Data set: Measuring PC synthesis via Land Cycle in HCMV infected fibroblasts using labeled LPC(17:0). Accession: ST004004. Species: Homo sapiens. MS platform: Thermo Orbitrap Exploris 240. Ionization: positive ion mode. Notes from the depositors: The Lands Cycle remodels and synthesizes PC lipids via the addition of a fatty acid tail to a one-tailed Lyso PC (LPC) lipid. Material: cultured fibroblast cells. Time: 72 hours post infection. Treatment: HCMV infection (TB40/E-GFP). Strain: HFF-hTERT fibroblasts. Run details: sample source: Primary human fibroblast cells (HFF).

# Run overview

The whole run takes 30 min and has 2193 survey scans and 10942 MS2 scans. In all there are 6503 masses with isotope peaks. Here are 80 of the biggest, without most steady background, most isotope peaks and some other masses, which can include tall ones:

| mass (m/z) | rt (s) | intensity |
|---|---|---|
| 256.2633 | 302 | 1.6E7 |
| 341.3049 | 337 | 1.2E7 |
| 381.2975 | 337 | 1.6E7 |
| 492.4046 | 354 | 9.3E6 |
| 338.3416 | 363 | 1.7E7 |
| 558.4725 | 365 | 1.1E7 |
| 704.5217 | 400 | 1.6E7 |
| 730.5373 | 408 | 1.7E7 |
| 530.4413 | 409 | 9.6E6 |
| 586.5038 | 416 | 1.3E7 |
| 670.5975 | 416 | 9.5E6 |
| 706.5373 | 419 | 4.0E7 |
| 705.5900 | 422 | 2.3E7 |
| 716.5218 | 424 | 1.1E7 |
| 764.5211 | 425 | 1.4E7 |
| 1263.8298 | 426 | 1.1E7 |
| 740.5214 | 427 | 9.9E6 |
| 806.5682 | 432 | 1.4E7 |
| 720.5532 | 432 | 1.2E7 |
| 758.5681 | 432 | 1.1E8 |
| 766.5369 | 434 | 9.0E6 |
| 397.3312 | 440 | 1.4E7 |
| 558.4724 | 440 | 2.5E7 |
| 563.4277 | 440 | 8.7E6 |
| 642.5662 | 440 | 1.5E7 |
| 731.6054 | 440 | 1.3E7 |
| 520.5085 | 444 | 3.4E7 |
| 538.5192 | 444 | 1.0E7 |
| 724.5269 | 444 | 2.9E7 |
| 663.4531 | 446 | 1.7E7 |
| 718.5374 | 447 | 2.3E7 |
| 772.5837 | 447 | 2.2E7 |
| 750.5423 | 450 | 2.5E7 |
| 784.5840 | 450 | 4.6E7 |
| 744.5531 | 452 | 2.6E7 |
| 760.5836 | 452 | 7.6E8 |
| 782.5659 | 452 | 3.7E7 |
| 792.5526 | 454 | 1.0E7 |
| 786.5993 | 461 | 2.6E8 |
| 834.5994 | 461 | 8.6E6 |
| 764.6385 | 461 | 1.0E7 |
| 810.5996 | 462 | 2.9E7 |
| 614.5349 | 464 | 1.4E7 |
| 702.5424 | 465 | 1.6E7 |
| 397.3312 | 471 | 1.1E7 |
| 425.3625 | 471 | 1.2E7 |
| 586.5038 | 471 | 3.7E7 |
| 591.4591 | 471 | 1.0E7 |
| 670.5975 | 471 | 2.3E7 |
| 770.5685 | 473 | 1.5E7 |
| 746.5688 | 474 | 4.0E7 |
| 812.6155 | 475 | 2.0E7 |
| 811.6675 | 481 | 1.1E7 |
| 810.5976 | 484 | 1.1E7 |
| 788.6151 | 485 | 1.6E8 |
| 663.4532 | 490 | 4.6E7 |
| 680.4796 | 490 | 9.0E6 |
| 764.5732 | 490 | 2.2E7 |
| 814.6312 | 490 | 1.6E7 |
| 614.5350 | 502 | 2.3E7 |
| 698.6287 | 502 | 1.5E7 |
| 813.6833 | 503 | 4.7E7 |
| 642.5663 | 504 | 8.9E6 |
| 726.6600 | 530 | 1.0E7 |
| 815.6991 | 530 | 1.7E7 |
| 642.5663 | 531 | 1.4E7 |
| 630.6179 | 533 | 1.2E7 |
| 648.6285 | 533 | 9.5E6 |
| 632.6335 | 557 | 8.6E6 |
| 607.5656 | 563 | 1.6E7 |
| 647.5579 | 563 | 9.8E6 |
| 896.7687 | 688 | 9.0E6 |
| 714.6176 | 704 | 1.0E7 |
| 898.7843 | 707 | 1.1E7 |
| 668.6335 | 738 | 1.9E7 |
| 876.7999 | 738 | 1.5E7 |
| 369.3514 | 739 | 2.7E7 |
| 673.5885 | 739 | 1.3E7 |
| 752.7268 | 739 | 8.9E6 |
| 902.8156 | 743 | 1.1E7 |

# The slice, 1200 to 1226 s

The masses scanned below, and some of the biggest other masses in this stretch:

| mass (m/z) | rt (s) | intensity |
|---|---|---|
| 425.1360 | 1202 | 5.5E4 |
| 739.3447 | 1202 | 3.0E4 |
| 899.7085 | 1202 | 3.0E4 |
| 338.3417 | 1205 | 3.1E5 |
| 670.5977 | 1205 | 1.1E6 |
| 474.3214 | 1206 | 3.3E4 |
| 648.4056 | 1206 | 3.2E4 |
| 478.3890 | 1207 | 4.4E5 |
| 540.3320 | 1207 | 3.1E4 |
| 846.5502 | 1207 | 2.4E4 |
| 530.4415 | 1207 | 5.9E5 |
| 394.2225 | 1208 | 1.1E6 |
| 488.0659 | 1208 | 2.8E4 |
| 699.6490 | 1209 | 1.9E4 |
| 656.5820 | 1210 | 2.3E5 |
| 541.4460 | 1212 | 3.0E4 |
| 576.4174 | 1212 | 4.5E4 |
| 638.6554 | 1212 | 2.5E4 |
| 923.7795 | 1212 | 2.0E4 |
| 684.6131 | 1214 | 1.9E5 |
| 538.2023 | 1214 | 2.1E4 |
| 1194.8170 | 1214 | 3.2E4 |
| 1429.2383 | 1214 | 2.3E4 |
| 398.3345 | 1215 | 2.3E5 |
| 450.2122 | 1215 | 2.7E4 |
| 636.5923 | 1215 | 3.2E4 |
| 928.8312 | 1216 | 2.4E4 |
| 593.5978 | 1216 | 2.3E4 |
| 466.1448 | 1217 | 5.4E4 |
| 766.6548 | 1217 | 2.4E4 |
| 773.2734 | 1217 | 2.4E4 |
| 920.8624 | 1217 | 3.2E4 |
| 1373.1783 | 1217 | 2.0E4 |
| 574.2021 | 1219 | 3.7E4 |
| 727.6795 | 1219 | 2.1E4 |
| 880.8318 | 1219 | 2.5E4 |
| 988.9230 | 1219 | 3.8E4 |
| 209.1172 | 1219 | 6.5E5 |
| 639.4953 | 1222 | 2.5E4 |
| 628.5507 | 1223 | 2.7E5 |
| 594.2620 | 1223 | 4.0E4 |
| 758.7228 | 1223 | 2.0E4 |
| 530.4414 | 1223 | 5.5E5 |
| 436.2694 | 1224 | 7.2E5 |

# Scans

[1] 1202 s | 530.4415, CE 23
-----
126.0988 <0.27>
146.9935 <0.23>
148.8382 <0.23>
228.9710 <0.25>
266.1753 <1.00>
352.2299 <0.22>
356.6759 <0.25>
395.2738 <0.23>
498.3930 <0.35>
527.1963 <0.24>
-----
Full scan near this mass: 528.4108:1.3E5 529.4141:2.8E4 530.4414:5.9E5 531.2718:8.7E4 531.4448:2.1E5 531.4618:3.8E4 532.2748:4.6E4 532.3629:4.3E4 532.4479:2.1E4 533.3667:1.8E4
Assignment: Best ion formula, uncertain: C30H60NO6+. This scan alone may not settle the call. Some main peaks are unassigned, so the spectrum may be mixed.

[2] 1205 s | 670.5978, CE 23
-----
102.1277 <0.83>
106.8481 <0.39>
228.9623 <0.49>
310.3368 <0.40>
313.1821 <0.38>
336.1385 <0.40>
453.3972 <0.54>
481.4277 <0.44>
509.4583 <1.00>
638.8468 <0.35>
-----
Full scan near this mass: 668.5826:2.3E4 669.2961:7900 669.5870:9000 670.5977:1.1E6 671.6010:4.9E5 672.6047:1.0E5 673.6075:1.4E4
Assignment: Ion formula C40H80NO6+; adduct and structure open. This scan alone may not settle the call.

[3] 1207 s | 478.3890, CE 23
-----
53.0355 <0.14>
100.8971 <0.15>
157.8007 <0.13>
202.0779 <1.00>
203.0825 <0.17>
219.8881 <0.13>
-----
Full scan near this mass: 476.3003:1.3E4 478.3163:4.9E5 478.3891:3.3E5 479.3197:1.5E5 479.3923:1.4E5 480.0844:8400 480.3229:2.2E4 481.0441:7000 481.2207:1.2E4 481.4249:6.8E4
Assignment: Best ion formula, uncertain: C29H52NO4+. This scan alone may not settle the call. The spectrum may be mixed.

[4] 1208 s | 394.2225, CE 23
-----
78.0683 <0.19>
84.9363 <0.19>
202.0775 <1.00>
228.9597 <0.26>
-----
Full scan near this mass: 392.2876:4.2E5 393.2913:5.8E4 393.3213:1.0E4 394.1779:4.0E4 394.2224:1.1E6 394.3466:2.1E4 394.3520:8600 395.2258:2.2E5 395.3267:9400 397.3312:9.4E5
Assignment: Best ion formula, uncertain: C21H32NO6+. This scan alone may not settle the call. (p = 0.70).
Peak formulas, by exact mass:
202.0775: C16H10+•

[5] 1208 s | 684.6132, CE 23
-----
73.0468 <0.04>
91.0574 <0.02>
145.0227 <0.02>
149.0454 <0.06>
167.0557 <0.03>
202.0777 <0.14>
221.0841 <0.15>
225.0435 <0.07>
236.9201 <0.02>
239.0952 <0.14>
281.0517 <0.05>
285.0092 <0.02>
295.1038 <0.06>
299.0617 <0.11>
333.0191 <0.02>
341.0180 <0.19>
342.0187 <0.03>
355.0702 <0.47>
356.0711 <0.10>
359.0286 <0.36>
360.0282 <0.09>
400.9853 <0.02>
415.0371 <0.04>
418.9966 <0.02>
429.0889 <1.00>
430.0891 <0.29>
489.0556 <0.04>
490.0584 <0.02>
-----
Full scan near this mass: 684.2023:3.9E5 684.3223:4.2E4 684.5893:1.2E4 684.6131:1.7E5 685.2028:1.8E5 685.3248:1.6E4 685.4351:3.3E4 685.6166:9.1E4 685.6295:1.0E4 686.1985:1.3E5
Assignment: Reads as siloxane background ion. (p = 0.95) The spectrum may be mixed.

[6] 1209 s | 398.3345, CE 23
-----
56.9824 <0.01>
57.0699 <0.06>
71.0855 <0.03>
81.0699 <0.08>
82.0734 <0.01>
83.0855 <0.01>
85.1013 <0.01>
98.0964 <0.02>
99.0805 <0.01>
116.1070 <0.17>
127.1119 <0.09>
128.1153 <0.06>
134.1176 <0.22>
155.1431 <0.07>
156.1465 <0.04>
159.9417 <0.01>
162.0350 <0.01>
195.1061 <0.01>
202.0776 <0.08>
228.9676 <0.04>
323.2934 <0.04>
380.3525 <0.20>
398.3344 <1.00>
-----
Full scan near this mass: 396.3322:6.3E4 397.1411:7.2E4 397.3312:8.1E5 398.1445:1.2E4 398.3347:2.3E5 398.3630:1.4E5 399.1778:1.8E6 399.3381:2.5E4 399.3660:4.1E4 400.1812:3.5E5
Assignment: Ion formula C24H45O4+; adduct and structure open. The selected precursor is its M+1 isotope peak.

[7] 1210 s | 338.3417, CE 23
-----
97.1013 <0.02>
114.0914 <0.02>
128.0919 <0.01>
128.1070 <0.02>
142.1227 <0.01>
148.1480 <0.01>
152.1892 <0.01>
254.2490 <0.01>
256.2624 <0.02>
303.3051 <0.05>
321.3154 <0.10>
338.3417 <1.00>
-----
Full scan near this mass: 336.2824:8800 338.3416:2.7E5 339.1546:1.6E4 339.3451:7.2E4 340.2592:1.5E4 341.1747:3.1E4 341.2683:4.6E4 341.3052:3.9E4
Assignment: Tentatively the lipid FA 22:1 amide (C22H43NO, [M+H]+). (p = 0.67).
Peak formulas, by exact mass:
338.3417: C22H44NO+ (precursor)
321.3154: C22H41O+ (loss of NH3)
303.3051: C22H39+ (loss of H2O + NH3)
142.1227: C8H16NO+
128.1070: C7H14NO+
114.0914: C6H12NO+
97.1013: C7H13+

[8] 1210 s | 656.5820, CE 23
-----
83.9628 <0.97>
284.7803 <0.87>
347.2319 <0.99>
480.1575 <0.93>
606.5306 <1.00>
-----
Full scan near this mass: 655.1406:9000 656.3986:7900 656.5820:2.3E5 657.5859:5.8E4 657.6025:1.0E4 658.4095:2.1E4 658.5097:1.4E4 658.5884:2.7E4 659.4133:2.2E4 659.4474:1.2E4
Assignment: Best ion formula, uncertain: C39H78NO6+. Some main peaks are unassigned, so the spectrum may be mixed.

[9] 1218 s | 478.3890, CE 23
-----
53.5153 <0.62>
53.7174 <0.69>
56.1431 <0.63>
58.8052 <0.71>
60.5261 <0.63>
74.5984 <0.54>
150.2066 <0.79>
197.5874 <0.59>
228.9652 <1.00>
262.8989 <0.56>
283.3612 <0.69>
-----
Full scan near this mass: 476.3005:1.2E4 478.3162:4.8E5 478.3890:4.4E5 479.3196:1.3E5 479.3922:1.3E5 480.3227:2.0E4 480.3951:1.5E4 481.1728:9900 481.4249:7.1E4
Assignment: Best ion formula, uncertain: C29H52NO4+. This scan alone may not settle the call. Some main peaks are unassigned, so the spectrum may be mixed. The spectrum may be mixed.

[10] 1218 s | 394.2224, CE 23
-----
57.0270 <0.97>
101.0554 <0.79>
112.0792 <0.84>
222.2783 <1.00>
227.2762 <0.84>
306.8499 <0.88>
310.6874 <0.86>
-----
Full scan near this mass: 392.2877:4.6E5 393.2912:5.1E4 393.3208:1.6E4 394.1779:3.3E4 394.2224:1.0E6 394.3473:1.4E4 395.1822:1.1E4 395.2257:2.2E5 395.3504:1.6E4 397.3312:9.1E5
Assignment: Best ion formula, uncertain: C21H32NO6+. This scan alone may not settle the call. Some main peaks are unassigned, so the spectrum may be mixed.

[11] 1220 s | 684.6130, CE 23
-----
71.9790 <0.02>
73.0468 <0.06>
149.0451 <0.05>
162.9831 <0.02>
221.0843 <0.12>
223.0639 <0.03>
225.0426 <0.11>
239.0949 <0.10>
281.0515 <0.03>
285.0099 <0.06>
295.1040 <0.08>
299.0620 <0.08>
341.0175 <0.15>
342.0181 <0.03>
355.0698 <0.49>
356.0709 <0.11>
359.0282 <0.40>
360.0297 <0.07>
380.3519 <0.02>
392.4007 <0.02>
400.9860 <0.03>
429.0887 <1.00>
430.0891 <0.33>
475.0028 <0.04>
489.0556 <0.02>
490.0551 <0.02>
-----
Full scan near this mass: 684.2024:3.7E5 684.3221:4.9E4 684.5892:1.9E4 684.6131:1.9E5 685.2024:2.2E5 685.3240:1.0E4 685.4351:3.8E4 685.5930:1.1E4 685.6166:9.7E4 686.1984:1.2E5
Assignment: Reads as siloxane background ion. (p = 0.95) The spectrum may be mixed.

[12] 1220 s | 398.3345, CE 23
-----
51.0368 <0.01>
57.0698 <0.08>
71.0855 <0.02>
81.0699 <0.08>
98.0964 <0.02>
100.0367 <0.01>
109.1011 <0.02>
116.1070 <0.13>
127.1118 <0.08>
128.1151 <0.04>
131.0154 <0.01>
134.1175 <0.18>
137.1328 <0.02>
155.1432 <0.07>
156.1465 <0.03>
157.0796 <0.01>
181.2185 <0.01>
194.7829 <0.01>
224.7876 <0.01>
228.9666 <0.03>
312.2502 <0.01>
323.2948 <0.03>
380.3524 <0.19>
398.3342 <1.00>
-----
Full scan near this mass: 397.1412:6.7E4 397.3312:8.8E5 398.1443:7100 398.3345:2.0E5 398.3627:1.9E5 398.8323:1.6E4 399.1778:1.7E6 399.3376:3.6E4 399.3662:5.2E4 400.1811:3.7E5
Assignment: Ion formula C24H45O4+; adduct and structure open. The selected precursor is its M+1 isotope peak. The spectrum may be mixed.

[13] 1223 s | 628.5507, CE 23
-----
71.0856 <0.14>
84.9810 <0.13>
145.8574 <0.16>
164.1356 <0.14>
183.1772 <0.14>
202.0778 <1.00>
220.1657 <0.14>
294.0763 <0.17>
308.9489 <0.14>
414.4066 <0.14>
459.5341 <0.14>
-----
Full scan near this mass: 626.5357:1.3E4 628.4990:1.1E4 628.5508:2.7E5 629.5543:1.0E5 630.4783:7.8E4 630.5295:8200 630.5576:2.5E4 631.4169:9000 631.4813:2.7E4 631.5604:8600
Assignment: Best ion formula, uncertain: C37H74NO6+.

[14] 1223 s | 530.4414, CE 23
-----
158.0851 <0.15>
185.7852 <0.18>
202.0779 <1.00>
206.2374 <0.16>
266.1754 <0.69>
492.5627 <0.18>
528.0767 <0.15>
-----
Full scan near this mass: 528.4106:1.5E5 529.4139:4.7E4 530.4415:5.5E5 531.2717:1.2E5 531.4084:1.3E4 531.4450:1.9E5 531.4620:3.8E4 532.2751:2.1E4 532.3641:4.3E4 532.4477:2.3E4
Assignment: Ion formula C30H60NO6+; adduct and structure open. This scan alone may not settle the call.

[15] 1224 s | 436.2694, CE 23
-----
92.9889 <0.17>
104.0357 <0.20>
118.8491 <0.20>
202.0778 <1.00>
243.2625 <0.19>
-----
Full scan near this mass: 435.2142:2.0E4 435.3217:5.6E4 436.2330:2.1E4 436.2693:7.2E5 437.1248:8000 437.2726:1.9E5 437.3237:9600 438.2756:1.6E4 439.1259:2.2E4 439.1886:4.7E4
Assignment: Best ion formula, uncertain: C24H38NO6+. (p = 0.60).
Peak formulas, by exact mass:
202.0778: C16H10+•
Ranked candidates for C24H34O6 [M+NH4]+:
COCC(Cc1ccc(OC)c(OC)c1)C(COC)Cc1ccc(OC)c(OC)c1 (14%)
not listed (86%)

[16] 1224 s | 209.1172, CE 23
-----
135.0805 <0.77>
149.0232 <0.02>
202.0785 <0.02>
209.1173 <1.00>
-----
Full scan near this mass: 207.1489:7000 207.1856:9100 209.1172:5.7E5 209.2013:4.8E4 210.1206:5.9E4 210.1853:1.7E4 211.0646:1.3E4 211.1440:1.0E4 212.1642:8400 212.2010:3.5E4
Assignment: Ion C12H17O3+, likely [M+H]+ of C12H16O3; structure open. (p = 0.80).
Peak formulas, by exact mass:
209.1173: C12H17O3+ (precursor)
135.0805: C9H11O+ (loss of C3H6O2)

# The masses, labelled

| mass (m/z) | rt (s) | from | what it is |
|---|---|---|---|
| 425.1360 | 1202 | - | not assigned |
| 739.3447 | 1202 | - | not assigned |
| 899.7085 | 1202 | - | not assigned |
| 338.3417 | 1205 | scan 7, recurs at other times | tentatively FA 22:1 amide, C22H43NO [M+H]+, usually a lab contaminant (perhaps background, or a peak's tail) |
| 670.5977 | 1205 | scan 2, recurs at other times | probably C40H80NO6+ (perhaps background, or a peak's tail) |
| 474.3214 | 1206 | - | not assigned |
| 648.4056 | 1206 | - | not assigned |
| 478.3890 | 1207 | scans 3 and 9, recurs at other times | tentatively C29H52NO4+ (the spectrum may be mixed) (perhaps background, or a peak's tail) |
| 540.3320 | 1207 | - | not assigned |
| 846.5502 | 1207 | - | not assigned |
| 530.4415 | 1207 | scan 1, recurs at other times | tentatively C30H60NO6+ (the spectrum may be mixed) (perhaps background, or a peak's tail) |
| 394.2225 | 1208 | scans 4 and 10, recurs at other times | tentatively C21H32NO6+ (perhaps background, or a peak's tail) |
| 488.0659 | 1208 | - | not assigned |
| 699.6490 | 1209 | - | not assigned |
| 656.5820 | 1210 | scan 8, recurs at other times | tentatively C39H78NO6+ (the spectrum may be mixed) (perhaps background, or a peak's tail) |
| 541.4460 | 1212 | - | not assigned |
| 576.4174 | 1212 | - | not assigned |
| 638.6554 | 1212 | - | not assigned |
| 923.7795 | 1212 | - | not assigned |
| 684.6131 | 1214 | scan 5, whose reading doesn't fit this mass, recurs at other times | not assigned (perhaps background, or a peak's tail) |
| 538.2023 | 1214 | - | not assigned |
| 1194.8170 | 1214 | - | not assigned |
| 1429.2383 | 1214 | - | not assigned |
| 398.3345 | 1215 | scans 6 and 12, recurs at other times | perhaps an isotope peak of C24H45O4+ (perhaps background, or a peak's tail) |
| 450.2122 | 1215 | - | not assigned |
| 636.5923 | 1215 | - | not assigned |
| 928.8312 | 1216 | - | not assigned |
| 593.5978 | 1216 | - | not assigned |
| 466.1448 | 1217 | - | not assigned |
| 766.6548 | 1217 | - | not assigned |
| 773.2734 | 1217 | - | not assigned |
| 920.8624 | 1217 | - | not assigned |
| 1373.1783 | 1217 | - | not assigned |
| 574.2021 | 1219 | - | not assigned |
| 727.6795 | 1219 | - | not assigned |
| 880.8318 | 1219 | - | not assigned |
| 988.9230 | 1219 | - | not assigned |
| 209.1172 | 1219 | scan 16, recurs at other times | probably C12H16O3 [M+H]+ (perhaps background, or a peak's tail) |
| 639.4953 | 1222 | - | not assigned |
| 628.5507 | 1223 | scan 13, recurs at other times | tentatively C37H74NO6+ (perhaps background, or a peak's tail) |
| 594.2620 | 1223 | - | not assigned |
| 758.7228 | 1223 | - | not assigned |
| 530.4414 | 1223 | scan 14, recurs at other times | probably C30H60NO6+ (perhaps background, or a peak's tail) |
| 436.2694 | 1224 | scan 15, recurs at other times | tentatively C24H38NO6+ (perhaps background, or a peak's tail) |